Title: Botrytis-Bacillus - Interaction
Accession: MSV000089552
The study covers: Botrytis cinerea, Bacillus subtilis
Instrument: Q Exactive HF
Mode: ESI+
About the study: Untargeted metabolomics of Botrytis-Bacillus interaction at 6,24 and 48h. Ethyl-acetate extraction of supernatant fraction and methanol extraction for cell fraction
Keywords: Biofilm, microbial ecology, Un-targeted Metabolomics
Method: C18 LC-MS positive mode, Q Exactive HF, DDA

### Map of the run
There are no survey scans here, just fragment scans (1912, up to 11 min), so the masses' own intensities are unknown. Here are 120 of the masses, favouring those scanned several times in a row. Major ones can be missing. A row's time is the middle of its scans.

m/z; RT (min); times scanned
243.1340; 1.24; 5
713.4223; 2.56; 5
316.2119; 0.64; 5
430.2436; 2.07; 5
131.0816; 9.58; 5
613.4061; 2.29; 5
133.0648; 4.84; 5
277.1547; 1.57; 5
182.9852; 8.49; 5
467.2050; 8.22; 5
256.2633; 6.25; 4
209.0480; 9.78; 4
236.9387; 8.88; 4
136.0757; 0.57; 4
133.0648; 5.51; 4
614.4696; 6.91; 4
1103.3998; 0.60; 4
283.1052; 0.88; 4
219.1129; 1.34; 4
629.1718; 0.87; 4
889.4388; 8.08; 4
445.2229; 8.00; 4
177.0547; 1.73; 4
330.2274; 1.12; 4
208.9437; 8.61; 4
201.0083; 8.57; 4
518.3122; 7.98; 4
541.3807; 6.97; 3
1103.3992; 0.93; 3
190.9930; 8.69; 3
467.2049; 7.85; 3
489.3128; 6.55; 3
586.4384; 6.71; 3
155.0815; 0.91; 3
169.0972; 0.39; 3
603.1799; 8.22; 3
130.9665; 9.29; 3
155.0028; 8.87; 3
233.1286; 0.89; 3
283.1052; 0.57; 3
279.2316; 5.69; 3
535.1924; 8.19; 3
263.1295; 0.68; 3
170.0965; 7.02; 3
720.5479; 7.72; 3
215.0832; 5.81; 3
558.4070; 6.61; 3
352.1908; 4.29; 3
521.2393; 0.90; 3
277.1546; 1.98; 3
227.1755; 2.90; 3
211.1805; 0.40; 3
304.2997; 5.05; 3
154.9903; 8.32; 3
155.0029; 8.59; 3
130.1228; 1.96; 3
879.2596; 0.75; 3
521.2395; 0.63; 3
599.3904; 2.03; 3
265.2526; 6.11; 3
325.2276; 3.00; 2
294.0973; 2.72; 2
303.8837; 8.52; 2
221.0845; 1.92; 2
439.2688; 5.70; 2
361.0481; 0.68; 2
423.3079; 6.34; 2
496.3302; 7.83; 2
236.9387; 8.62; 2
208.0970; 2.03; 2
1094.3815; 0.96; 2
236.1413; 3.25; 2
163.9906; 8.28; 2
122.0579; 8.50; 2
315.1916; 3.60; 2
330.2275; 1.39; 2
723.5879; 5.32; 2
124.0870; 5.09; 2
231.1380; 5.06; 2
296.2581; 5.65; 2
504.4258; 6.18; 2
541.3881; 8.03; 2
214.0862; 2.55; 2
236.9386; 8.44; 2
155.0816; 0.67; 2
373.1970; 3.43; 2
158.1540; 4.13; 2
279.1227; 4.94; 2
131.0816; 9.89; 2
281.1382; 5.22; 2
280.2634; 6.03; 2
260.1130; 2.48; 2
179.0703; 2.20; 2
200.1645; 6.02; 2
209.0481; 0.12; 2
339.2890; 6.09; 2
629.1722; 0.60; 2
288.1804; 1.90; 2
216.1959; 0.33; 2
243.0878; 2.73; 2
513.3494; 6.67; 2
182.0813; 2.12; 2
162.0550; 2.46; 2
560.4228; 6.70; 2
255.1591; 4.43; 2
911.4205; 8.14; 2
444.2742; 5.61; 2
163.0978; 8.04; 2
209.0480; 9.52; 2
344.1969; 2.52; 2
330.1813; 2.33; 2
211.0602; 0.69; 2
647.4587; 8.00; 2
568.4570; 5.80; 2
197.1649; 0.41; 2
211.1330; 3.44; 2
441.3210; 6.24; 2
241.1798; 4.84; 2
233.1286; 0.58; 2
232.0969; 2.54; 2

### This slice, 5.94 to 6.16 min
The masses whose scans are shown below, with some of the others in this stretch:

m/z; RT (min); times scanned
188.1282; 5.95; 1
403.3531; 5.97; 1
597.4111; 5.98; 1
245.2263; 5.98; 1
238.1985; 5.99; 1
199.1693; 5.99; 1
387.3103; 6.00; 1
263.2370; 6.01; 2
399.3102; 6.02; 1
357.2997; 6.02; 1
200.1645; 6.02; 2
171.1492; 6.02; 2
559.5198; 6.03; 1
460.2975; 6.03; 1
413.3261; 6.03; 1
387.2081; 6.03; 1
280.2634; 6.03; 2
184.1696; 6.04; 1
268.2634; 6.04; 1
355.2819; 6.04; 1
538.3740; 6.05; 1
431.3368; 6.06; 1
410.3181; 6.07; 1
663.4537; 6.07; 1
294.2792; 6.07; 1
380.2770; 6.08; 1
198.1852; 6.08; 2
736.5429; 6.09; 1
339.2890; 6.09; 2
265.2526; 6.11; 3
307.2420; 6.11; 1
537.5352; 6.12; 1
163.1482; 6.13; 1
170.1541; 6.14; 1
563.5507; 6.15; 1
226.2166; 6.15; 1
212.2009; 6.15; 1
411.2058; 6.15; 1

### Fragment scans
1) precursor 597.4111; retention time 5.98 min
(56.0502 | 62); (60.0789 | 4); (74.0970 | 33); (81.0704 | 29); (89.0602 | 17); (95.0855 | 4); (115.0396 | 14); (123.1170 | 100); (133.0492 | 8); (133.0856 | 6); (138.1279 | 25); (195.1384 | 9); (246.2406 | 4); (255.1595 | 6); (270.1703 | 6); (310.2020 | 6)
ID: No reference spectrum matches. Formula: undetermined. By mass alone: 138.1279 C9H16N+, 123.1170 C9H15+, 89.0602 C4H9O2+, 81.0704 C6H9+, 74.0970 C4H12N+. Often a marker: 89.0602 (polyethylene glycol unit); isomers are possible.

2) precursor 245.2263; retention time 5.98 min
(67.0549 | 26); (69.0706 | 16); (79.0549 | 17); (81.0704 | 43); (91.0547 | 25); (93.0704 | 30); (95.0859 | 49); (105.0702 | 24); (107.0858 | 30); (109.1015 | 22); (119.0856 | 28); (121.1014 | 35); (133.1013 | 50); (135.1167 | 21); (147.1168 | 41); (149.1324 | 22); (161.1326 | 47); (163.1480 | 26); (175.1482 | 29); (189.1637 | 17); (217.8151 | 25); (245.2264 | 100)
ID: Assigned product ions: 161.1326 C12H17+, 147.1168 C11H15+, 133.1013 C10H13+, 121.1014 C9H13+, 95.0859 C7H11+, 81.0704 C6H9+. Composition C18H29+; not identified further.

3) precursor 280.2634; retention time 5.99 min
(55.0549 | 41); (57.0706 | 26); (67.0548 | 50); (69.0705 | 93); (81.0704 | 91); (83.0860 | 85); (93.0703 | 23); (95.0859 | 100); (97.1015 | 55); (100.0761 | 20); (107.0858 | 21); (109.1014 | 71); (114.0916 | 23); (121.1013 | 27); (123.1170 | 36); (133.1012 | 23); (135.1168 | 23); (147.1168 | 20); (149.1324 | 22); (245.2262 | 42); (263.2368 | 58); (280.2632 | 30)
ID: Assigned product ions: 95.0859 C7H11+, 83.0860 C6H11+, 81.0704 C6H9+, 69.0705 C5H9+. A weak lead: FA 18:2 amide, C18H33NO, [M+H]+.

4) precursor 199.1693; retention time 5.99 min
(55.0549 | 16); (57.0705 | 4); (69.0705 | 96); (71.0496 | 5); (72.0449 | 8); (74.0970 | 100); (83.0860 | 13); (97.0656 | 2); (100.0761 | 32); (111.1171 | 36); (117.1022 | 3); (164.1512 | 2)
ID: Assigned product ions: 111.1171 C8H15+, 69.0705 C5H9+. Composition C12H23O2+; not identified further.
Chance of each structure: CC(C)C(=O)OCC(C)(C)C(O)C(C)C as [M+H-H2O]+, p=12%; [(E)-6-methylhept-4-enyl] 2-methylpropanoate, CC(C)C=CCCCOC(=O)C(C)C as [M+H]+, p=3%; not listed, p=85%

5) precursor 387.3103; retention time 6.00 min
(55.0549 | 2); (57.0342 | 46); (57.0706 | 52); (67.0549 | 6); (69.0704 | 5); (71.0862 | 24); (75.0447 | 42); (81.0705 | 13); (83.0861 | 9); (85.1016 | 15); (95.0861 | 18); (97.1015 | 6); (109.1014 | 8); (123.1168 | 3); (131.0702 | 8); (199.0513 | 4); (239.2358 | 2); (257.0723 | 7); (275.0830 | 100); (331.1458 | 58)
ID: Peaks explained: 57.0706 C4H9+, 57.0342 C3H5O+. Tentative composition C22H43O5+.

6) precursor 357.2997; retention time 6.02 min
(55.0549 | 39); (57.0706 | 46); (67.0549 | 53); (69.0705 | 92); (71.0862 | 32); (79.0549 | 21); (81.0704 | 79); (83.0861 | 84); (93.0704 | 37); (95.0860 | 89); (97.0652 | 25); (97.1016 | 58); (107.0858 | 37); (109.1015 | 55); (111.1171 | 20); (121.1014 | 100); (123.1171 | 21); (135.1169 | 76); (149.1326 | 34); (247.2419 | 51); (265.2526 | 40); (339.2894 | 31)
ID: Fragment formulas: 121.1014 C9H13+, 69.0705 C5H9+. A weak lead: MG 18:1, C21H40O4, [M+H]+.

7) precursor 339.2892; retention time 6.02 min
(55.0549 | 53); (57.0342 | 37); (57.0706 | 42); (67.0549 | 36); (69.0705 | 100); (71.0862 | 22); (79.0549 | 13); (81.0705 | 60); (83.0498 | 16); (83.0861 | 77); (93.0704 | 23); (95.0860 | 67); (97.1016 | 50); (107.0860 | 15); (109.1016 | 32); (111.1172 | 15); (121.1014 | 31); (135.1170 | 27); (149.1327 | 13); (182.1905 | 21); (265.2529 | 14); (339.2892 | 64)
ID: Appears at about the same time as scan 6, and the two masses fit one molecule, C21H40O4, as [M+H]+ there and [M+H-H2O]+ here. That would make the ion C21H39O3+.

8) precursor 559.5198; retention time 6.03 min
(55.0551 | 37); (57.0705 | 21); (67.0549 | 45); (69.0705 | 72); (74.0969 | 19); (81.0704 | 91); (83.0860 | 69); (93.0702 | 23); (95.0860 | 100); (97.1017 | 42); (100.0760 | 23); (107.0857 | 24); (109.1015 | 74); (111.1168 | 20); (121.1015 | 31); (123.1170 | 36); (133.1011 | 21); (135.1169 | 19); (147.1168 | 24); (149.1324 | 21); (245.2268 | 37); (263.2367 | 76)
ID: Elutes with scan 3, and the two masses fit one molecule, C18H33NO, as [M+H]+ there and [2M+H]+ here. So this ion is probably C36H67N2O2+.

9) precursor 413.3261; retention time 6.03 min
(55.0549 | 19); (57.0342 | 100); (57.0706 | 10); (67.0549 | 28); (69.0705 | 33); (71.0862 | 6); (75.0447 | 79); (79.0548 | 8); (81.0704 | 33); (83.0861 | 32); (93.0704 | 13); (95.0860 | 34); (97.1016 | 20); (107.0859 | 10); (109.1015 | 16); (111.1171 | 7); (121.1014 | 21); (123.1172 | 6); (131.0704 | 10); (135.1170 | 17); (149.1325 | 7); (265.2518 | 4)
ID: Fragments: 95.0860 C7H11+, 75.0447 C3H7O2+, 57.0342 C3H5O+. C24H45O5+; most likely C24H44O5 as [M+H]+. No structure assigned.

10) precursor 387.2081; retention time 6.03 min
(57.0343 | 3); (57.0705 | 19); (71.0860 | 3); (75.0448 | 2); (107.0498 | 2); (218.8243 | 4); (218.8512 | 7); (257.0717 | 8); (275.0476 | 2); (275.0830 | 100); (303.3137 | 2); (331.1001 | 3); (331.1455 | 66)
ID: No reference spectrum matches. Tentative formulas, best first: C23H32O3P+, score 0.16. Neutral losses: C4H8 to 331.1455. By mass alone: 57.0705 C4H9+.

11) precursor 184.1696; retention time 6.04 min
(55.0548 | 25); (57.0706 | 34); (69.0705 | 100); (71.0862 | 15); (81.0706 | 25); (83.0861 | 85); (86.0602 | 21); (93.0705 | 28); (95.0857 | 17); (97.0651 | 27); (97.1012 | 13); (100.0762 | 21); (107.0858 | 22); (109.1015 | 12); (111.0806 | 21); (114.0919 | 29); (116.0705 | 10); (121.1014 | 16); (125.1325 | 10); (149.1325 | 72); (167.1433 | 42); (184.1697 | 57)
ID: Peaks explained: 149.1325 C11H17+, 83.0861 C6H11+, 69.0705 C5H9+. Composition C11H22NO+; not identified further.
Chance of each structure for C11H23NO2 [M+H-H2O]+: 3-hydroxyundecanamide, CCCCCCCCC(O)CC(N)=O, p=23%; not listed, p=77%

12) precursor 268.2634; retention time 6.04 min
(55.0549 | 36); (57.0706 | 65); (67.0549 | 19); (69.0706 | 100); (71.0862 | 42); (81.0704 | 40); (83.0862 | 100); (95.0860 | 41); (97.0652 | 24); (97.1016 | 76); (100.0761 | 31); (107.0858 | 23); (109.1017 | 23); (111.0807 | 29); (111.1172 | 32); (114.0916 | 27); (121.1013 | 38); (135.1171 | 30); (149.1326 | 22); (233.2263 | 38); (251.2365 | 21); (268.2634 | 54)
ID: Fragment formulas: 97.1016 C7H13+, 95.0860 C7H11+, 83.0862 C6H11+, 71.0862 C5H11+, 69.0706 C5H9+, 57.0706 C4H9+. Level 3: related to FA 18:1 amide, with -CH2 (-14.0157 Da). So [M+H]+ of C17H33NO. Probably one CH2 fewer (demethylated form or lower homolog); the site is not known.

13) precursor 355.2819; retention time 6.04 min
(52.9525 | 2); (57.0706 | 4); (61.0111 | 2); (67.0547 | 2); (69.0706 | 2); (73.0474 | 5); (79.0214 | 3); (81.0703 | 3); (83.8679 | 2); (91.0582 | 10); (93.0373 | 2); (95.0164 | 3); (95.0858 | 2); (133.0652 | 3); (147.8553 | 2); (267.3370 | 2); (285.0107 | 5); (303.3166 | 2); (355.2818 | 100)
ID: Composition C19H40NaO4+; not identified further. Another ion of the same compound would help confirm this.

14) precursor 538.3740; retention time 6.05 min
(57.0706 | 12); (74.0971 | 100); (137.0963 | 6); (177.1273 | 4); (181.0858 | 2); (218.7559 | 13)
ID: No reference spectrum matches. Tentative formulas, best first: C30H52NO7+, score 0.68. Top candidate: [M+H]+ of C30H51NO7. If C30H52NO7+: fragment formulas: 177.1273 C12H17O+, 137.0963 C9H13O+, 74.0971 C4H12N+, 57.0706 C4H9+.

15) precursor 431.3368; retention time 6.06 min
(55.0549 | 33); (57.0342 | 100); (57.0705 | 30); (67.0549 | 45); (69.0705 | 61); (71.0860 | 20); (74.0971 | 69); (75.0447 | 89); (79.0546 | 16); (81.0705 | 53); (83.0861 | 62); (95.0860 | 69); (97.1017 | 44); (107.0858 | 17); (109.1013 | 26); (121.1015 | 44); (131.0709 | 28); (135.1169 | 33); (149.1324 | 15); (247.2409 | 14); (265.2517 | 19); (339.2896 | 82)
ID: Composition C24H47O6+; not identified further. Another ion of the same compound would help confirm this.

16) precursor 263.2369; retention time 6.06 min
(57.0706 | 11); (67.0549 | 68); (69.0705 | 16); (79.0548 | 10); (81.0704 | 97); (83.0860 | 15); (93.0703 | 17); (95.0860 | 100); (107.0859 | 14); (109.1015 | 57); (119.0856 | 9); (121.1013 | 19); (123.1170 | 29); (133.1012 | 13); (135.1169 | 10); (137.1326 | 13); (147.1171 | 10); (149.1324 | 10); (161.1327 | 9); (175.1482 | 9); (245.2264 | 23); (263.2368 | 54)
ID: Appears at about the same time as scan 3, and the two masses fit one molecule, C18H33NO, as [M+H]+ there and [M+H-NH3]+ here. The ion is then C18H31O+.

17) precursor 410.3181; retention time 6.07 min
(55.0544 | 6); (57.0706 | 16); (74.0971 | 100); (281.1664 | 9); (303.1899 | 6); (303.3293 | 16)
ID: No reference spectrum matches. Tentative formulas, best first: C25H45ClNO+, score 0.10. By mass alone: 74.0971 C4H12N+, 55.0544 C4H7+.

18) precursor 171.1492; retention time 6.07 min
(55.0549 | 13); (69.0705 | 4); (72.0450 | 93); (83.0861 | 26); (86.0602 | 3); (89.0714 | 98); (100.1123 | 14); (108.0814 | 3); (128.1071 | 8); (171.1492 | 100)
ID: Peaks explained: 128.1071 C7H14NO+, 100.1123 C6H14N+, 89.0714 C3H9N2O+, 83.0861 C6H11+, 72.0450 C3H6NO+, 55.0549 C4H7+. C9H19N2O+; most likely C9H18N2O as [M+H]+. No structure assigned.
Chance of each structure for C9H18N2O [M+H]+: 3-Cyclohexyl-1,1-dimethylurea, CN(C)C(=O)NC1CCCCC1, p=28%; not listed, p=72%

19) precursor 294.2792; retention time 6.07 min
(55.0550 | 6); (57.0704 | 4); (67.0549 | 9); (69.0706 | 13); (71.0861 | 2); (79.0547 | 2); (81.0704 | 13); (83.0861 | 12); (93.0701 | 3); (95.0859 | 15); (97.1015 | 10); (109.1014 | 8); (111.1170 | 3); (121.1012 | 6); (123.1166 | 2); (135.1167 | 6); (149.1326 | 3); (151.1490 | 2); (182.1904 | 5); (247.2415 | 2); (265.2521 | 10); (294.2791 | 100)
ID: Fragments: 95.0859 C7H11+, 81.0704 C6H9+. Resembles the [M+H-H2O]+ spectrum of FA 18:1 (m/z 265.2526); the precursor differs by +CH3N. Ion formula C19H36NO+. The formula is firmer than the structure.

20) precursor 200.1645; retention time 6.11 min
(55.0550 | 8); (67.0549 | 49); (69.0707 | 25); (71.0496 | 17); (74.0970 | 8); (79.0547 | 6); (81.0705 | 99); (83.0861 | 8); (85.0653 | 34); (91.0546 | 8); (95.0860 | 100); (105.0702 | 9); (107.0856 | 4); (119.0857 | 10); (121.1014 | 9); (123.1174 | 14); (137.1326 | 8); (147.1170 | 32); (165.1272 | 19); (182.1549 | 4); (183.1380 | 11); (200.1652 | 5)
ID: Peaks explained: 147.1170 C11H15+, 95.0860 C7H11+, 85.0653 C5H9O+, 81.0705 C6H9+, 69.0707 C5H9+, 67.0549 C5H7+. Composition C11H22NO2+; not identified further.

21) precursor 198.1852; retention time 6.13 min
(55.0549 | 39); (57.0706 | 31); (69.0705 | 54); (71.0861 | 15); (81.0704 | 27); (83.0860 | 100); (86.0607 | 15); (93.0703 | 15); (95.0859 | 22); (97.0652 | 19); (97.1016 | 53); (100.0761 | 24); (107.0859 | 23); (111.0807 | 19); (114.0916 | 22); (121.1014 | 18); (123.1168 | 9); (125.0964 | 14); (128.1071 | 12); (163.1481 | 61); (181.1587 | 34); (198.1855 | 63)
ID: Fragments: 163.1481 C12H19+, 97.1016 C7H13+, 83.0860 C6H11+, 69.0705 C5H9+. Composition C12H24NO+; not identified further.
Chance of each structure for C12H25NO2 [M+H-H2O]+: 3-hydroxydodecanamide, CCCCCCCCCC(O)CC(N)=O, p=7%; CCCCCCC(O)CCCCC(N)=O (in silico), p=3%; not listed, p=90%

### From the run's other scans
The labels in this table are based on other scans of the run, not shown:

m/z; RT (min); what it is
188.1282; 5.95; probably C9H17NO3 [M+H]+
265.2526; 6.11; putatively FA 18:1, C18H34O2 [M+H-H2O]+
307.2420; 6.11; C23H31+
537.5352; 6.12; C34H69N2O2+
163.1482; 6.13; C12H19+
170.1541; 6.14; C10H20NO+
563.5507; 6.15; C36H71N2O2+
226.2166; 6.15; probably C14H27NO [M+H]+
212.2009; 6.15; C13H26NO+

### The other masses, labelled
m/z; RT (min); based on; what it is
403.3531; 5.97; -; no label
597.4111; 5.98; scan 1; no label
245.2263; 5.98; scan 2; C18H29+
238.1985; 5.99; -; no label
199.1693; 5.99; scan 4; C12H23O2+
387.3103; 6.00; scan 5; tentatively C22H43O5+
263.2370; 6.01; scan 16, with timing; probably [M+H-NH3]+ of the molecule that gives 280.2634 (tentatively FA 18:2 amide)
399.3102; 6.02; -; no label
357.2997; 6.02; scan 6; tentatively MG 18:1, C21H40O4 [M+H]+
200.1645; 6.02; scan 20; C11H22NO2+
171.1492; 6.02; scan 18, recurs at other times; probably C9H18N2O [M+H]+ (perhaps background, or a peak's tail)
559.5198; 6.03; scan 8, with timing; probably [2M+H]+ of the molecule that gives 280.2634 (tentatively FA 18:2 amide)
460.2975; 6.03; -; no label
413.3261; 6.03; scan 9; probably C24H44O5 [M+H]+
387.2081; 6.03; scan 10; no label
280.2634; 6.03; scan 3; tentatively FA 18:2 amide, C18H33NO [M+H]+
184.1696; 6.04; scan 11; C11H22NO+
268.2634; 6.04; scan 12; probably C17H33NO [M+H]+
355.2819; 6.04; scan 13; probably C19H40NaO4+
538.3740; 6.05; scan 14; no label
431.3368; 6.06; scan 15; probably C24H47O6+
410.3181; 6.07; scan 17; no label
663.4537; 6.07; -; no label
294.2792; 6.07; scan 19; C19H36NO+
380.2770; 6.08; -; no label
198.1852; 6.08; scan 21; C12H24NO+
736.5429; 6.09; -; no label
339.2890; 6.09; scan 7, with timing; probably [M+H-H2O]+ of the molecule that gives 357.2997 (tentatively MG 18:1)
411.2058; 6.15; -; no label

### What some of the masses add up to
- At 6.02 min, 2 masses probably come from one molecule, tentatively MG 18:1 (C21H40O4): 357.2997 [M+H]+ and 339.2890 [M+H-H2O]+.
- At 6.03 min, 3 masses probably come from one molecule, tentatively FA 18:2 amide (C18H33NO): 280.2634 [M+H]+, 559.5198 [2M+H]+ and 263.2370 [M+H-NH3]+.